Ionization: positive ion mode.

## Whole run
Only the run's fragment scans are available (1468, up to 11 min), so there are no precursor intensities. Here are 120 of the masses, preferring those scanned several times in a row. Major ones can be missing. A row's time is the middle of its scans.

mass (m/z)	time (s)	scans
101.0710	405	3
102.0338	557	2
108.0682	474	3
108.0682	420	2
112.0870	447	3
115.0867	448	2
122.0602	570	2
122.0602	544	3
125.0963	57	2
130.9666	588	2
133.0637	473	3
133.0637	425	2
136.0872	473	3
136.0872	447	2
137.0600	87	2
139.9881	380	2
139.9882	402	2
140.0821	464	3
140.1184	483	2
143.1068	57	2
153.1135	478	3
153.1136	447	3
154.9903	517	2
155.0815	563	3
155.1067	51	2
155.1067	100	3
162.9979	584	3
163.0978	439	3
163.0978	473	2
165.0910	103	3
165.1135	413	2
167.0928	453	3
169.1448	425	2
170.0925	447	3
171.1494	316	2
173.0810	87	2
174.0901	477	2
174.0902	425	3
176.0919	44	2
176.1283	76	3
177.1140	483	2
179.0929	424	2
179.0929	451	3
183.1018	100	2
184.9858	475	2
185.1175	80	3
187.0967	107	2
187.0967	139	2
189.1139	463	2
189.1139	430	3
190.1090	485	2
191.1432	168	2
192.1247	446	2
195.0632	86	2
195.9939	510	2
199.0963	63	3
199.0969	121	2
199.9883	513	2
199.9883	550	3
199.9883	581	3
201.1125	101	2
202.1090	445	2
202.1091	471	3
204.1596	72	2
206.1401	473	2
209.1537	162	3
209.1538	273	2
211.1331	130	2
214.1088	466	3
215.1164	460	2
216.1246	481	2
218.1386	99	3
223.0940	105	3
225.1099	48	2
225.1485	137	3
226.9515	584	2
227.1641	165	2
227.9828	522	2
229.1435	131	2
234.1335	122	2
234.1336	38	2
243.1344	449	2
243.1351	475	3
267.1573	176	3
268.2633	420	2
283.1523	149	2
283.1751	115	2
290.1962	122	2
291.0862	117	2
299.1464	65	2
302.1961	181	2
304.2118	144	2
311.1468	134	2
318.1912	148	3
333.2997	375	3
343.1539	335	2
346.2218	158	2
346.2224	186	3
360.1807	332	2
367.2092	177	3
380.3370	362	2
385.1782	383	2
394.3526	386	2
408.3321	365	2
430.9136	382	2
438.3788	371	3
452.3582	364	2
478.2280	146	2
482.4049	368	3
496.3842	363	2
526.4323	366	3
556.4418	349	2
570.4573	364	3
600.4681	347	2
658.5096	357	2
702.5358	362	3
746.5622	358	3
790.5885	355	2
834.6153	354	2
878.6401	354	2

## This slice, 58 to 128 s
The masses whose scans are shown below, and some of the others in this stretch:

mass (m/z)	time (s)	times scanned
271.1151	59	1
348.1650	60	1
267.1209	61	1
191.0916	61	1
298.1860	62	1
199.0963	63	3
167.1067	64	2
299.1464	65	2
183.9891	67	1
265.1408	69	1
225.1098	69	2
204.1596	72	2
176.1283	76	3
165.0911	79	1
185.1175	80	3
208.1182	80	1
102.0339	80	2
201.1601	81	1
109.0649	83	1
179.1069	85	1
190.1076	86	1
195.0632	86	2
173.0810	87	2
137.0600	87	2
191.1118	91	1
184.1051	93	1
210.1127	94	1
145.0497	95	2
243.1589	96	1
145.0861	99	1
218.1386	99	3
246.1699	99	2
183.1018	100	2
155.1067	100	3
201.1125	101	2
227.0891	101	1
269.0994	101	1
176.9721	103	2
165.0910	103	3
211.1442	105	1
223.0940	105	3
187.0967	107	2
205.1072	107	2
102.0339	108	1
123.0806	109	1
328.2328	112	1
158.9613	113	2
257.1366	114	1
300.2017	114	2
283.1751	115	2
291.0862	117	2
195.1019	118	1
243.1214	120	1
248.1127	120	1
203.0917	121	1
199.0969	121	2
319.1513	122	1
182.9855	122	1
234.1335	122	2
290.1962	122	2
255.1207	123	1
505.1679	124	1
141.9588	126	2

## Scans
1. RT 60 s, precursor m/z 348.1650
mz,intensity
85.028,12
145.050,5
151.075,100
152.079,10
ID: Level 3: C15H22O8 | [M+NH4]+ | Homovanillyl alcohol 4-O-glucoside or isomer | COc1cc(CCO)ccc1OC1OC(CO)C(O)C(O)C1O.
Peaks: 85.028 = C4H5O2+; 145.050 = C6H9O4+; 151.075 = C9H11O2+

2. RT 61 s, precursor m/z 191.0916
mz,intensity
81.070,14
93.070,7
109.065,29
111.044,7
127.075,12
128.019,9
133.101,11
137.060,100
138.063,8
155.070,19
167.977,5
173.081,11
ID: Ion C8H15O5+, likely [M+H]+ of C8H14O5; structure open.
Peaks: 81.070 = C6H9+; 93.070 = C7H9+; 109.065 = C7H9O+; 111.044 = C6H7O2+; 127.075 = C7H11O2+ loss of CH2O2 + H2O; 137.060 = C8H9O2+ loss of 3 H2O; 155.070 = C8H11O3+ loss of 2 H2O; 173.081 = C8H13O4+ loss of H2O

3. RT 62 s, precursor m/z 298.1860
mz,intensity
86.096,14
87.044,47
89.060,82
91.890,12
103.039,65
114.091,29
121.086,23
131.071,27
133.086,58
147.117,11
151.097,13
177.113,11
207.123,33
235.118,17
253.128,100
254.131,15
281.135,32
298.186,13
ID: Composition C12H28NO7+; not identified further.
Peaks: 87.044 = C4H7O2+; 89.060 = C4H9O2+; 103.039 = C4H7O3+; 121.086 = C5H13O3+; 131.071 = C6H11O3+; 133.086 = C6H13O3+; 147.117 = C11H15+; 151.097 = C6H15O4+; 177.113 = C8H17O4+; 207.123 = C9H19O5+ loss of C3H9NO2; 235.118 = C10H19O6+; 253.128 = C10H21O7+ loss of C2H7N; 298.186 = C12H28NO7+ (precursor)

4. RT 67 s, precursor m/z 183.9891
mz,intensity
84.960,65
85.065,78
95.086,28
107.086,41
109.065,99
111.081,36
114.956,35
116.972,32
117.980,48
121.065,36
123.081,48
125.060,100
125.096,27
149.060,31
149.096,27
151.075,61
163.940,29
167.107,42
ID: No confident formula. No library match.

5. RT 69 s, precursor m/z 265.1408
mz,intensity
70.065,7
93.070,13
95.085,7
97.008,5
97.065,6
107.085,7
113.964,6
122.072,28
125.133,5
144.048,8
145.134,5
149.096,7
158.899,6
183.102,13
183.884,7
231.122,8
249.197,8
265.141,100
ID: By mass alone: 125.133 C9H17+, 122.072 C6H8N3+, 107.085 C8H11+, 97.065 C6H9O+, 95.085 C7H11+, 93.070 C7H9+, 70.065 C4H8N+. No confident formula. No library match.

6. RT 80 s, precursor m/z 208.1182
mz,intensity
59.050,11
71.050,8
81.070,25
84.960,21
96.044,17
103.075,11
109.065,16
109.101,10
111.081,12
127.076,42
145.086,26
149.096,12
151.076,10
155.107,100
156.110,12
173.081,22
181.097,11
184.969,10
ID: Ion C8H18NO5+, likely [M+NH4]+ of C8H14O5; structure open.
Peaks: 59.050 = C3H7O+; 71.050 = C4H7O+; 81.070 = C6H9+; 103.075 = C5H11O2+; 109.065 = C7H9O+; 111.081 = C7H11O+; 127.076 = C7H11O2+; 145.086 = C7H13O3+ loss of CH5NO2; 173.081 = C8H13O4+ loss of H2O + NH3

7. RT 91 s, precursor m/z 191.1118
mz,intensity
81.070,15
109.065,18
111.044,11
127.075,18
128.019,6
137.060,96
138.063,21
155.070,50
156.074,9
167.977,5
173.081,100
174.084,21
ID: No confident formula. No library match.

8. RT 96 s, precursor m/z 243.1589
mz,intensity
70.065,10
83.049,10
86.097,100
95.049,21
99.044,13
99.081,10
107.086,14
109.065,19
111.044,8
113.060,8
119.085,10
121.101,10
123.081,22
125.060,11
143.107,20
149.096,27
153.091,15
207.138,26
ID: Precursor loses 2 H2O to 207.138. By mass alone: 143.107 C8H15O2+, 125.060 C7H9O2+, 123.081 C8H11O+, 121.101 C9H13+, 113.060 C6H9O2+, 111.044 C6H7O2+, 109.065 C7H9O+, 107.086 C8H11+, 99.081 C6H11O+, 99.044 C5H7O2+, 95.049 C6H7O+, 86.097 C5H12N+, 83.049 C5H7O+, 70.065 C4H8N+. No confident formula. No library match.

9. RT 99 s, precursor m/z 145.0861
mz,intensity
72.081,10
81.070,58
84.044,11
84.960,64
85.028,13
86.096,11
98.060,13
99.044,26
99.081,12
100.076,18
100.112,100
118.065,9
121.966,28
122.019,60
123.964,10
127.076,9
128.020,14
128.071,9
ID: Precursor loses CH2O2 to 99.081, C2H6O to 99.044, CH2O2 + H2O to 81.070. By mass alone: 127.076 C7H11O2+, 100.076 C5H10NO+, 99.081 C6H11O+, 99.044 C5H7O2+, 98.060 C5H8NO+, 85.028 C4H5O2+, 84.044 C4H6NO+, 81.070 C6H9+, 72.081 C4H10N+. No confident formula. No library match.

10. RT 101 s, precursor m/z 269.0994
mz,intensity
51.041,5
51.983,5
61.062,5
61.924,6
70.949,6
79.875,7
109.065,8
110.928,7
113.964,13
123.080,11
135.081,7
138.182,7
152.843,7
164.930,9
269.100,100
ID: Tentative composition C11H18NaO6+. Another ion of the same compound would help confirm this.

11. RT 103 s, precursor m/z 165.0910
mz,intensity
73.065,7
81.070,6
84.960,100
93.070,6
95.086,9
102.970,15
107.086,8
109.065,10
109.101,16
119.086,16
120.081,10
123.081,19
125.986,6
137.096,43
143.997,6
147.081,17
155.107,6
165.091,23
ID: Composition C10H13O2+; not identified further. May be an in-source fragment.
Peaks: 73.065 = C4H9O+ loss of C6H4O; 81.070 = C6H9+ loss of C4H4O2; 93.070 = C7H9+ loss of C3H4O2; 95.086 = C7H11+ loss of C3H2O2; 107.086 = C8H11+ loss of C2H2O2; 109.065 = C7H9O+ loss of C3H4O; 109.101 = C8H13+ loss of C2O2; 119.086 = C9H11+ loss of CH2O2; 123.081 = C8H11O+ loss of C2H2O; 137.096 = C9H13O+ loss of CO; 147.081 = C10H11O+ loss of H2O; 165.091 = C10H13O2+ (precursor)

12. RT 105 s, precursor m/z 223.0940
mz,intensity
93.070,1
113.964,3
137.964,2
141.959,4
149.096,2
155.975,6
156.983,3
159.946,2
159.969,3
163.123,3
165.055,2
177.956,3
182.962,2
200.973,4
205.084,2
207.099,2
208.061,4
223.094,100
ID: Composition C10H16NaO4+; not identified further. Another ion of the same compound would help confirm this.

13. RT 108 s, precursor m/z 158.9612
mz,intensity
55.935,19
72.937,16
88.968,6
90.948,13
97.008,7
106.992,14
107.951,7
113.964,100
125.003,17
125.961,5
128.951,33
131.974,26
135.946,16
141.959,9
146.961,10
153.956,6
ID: Reads as inorganic or metal-containing ion.

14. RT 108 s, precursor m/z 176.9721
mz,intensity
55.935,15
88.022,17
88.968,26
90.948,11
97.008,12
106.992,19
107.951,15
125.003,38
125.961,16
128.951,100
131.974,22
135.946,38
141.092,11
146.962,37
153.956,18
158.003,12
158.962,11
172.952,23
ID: Reads as inorganic or metal-containing ion.

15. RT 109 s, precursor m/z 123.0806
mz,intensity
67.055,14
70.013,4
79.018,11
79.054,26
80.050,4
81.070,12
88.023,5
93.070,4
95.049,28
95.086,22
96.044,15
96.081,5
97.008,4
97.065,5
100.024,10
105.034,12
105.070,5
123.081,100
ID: Ion C8H11O+, likely [M+H]+ of C8H10O; structure open.
Peaks: 67.055 = C5H7+ loss of C3H4O; 79.018 = C5H3O+ loss of C3H8; 79.054 = C6H7+ loss of C2H4O; 81.070 = C6H9+ loss of C2H2O; 93.070 = C7H9+ loss of CH2O; 95.049 = C6H7O+ loss of C2H4; 95.086 = C7H11+ loss of CO; 97.065 = C6H9O+ loss of C2H2; 105.070 = C8H9+ loss of H2O; 123.081 = C8H11O+ (precursor)
Candidates for C8H10O [M+H]+, with the chance of each: 1-Phenylethanol, CC(O)c1ccccc1 (12%); 2-Phenylethanol, OCCc1ccccc1 (5%); 2-Methylbenzyl alcohol, Cc1ccccc1CO (5%); something else (78%)

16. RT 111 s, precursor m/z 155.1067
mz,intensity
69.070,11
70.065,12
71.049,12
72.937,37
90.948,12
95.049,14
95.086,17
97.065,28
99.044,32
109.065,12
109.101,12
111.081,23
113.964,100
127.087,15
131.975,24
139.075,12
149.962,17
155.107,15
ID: Precursor loses CH2O2 to 109.101, C2H6O to 109.065, C4H8 to 99.044, C2H4O2 to 95.086. By mass alone: 139.075 C8H11O2+, 127.087 C6H11N2O+, 111.081 C7H11O+, 109.101 C8H13+, 109.065 C7H9O+, 99.044 C5H7O2+, 97.065 C6H9O+, 95.086 C7H11+, 95.049 C6H7O+, 71.049 C4H7O+, 69.070 C5H9+. No confident formula. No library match.

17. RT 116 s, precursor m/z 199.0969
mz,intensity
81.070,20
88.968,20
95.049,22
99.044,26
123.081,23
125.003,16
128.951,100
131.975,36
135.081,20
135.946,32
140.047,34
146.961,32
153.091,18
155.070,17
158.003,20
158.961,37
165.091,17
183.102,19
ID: Ion C10H15O4+, likely [M+H]+ of C10H14O4; structure open. Much of the strong signal is not assigned to this ion.

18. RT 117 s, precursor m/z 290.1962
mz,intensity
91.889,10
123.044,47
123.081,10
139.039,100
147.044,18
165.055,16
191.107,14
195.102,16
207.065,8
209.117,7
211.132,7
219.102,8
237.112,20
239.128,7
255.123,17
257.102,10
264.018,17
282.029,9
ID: Tentative composition C14H28NO5+.
Peaks: 123.044 = C7H7O2+; 123.081 = C8H11O+; 139.039 = C7H7O3+; 147.044 = C9H7O2+; 191.107 = C12H15O2+; 195.102 = C11H15O3+; 209.117 = C12H17O3+; 211.132 = C12H19O3+

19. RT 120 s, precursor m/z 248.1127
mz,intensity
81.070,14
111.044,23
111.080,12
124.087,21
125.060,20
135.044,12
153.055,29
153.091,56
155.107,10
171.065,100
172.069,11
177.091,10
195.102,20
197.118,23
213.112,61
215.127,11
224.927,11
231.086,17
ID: Ion C10H18NO6+, likely [M+NH4]+ of C10H14O6; structure open.
Peaks: 81.070 = C6H9+; 111.044 = C6H7O2+; 111.080 = C7H11O+; 125.060 = C7H9O2+; 135.044 = C8H7O2+; 153.055 = C8H9O3+; 153.091 = C9H13O2+ loss of CH5NO4; 155.107 = C9H15O2+ loss of CH3NO4; 171.065 = C8H11O4+ loss of C2H7NO2; 231.086 = C10H15O6+ loss of NH3

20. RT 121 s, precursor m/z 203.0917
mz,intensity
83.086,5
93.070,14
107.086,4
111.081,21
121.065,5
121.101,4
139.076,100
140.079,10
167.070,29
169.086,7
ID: Ion C9H15O5+, likely [M+H]+ of C9H14O5; structure open.
Peaks: 83.086 = C6H11+; 93.070 = C7H9+; 107.086 = C8H11+ loss of CH4O5; 111.081 = C7H11O+ loss of C2H4O4; 121.065 = C8H9O+; 139.076 = C8H11O2+ loss of CH2O2 + H2O; 167.070 = C9H11O3+ loss of 2 H2O

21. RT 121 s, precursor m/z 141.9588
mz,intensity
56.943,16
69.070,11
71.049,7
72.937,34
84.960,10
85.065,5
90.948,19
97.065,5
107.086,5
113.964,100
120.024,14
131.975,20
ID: Reads as inorganic or metal-containing ion.

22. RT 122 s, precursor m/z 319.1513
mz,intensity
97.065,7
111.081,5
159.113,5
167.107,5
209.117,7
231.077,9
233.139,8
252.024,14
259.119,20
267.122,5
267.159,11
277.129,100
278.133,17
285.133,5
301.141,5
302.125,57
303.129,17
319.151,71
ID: Tentative composition C14H19N6O3+.
Peaks: 97.065 = C6H9O+; 111.081 = C7H11O+; 159.113 = C7H15N2O2+; 167.107 = C10H15O2+; 231.077 = C12H11N2O3+ loss of C2H8N4; 233.139 = C12H17N4O+ loss of C2H2N2O2; 259.119 = C13H15N4O2+ loss of CH4N2O; 277.129 = C13H17N4O3+ loss of CH2N2; 301.141 = C14H17N6O2+ loss of H2O; 302.125 = C14H16N5O3+ loss of NH3; 319.151 = C14H19N6O3+ (precursor)

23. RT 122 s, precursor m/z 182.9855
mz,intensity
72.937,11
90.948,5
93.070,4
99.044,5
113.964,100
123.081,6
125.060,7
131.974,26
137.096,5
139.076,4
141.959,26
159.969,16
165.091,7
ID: Reads as inorganic or metal-containing ion.

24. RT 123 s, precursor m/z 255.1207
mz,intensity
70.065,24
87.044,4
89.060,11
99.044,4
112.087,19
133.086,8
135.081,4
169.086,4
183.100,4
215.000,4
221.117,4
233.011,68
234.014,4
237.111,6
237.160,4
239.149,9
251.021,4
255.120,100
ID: By mass alone: 133.086 C6H13O3+, 112.087 C5H10N3+, 99.044 C5H7O2+, 89.060 C4H9O2+, 87.044 C4H7O2+, 70.065 C4H8N+. No confident formula. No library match.

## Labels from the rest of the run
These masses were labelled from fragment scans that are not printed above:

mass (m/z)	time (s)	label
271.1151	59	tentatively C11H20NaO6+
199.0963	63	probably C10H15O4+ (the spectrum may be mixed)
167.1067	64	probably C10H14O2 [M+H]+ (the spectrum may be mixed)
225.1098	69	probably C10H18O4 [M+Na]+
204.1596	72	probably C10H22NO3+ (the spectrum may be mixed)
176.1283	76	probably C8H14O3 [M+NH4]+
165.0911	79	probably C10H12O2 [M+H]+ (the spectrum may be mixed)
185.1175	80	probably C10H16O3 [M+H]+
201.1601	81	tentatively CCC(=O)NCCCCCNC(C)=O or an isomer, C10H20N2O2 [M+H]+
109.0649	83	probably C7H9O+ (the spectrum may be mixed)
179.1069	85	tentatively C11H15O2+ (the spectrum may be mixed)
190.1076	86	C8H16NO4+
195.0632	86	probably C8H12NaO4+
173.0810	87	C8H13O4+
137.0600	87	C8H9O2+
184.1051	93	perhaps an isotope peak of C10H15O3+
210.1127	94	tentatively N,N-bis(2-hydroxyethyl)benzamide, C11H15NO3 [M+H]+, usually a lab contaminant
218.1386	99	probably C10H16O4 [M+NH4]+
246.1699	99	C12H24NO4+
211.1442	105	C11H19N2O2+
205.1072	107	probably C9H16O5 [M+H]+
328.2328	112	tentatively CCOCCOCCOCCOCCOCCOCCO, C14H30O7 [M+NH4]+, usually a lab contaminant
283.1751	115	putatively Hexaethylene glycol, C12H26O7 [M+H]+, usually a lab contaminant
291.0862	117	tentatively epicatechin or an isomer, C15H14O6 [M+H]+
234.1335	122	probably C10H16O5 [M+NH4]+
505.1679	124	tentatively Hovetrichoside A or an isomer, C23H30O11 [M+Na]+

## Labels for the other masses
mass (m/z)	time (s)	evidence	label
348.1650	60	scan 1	tentatively Homovanillyl alcohol 4-O-glucoside or an isomer, C15H22O8 [M+NH4]+
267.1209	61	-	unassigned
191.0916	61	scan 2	probably C8H14O5 [M+H]+
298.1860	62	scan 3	C12H28NO7+
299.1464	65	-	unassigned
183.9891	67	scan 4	unassigned
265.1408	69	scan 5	unassigned
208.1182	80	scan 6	probably C8H14O5 [M+NH4]+
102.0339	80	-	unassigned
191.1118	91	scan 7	unassigned
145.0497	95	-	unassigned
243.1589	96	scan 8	unassigned
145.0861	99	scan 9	unassigned
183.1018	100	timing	probably [M+H-H2O]+ of the molecule that gives 218.1386 (C10H16O4)
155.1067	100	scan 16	unassigned
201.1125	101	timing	probably [M+H]+ of the molecule that gives 218.1386 (C10H16O4)
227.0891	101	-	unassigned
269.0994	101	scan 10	tentatively C11H18NaO6+
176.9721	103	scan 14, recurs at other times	probably an inorganic or metal-containing ion (perhaps background, or a peak's tail)
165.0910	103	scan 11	C10H13O2+
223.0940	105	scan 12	probably C10H16NaO4+
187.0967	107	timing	probably [M+H-H2O]+ of the molecule that gives 205.1072 (C9H16O5)
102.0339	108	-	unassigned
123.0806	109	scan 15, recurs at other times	probably C8H10O [M+H]+ (perhaps background, or a peak's tail)
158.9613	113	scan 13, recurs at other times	probably an inorganic or metal-containing ion (perhaps background, or a peak's tail)
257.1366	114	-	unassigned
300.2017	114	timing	probably [M+NH4]+ of the molecule that gives 283.1751 (putatively Hexaethylene glycol), usually a lab contaminant
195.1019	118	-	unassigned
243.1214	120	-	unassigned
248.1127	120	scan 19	probably C10H14O6 [M+NH4]+
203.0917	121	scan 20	probably C9H14O5 [M+H]+
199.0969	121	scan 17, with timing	probably [M+H-H2O]+ of the molecule that gives 234.1335 (C10H16O5)
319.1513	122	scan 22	tentatively C14H19N6O3+
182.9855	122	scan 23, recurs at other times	probably an inorganic or metal-containing ion (perhaps background, or a peak's tail)
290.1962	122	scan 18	tentatively C14H28NO5+
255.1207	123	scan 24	unassigned
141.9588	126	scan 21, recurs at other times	probably an inorganic or metal-containing ion (perhaps background, or a peak's tail)

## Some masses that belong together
- At 99 s, 3 masses probably come from one molecule, C10H16O4: 218.1386 [M+NH4]+, 201.1125 [M+H]+ and 183.1018 [M+H-H2O]+.
- At 107 s, 2 masses probably come from one molecule, C9H16O5: 205.1072 [M+H]+ and 187.0967 [M+H-H2O]+.
- At 115 s, 2 masses probably come from one molecule, putatively Hexaethylene glycol (C12H26O7), usually a lab contaminant: 283.1751 [M+H]+ and 300.2017 [M+NH4]+.
- At 122 s, 2 masses probably come from one molecule, C10H16O5: 234.1335 [M+NH4]+ and 199.0969 [M+H-H2O]+.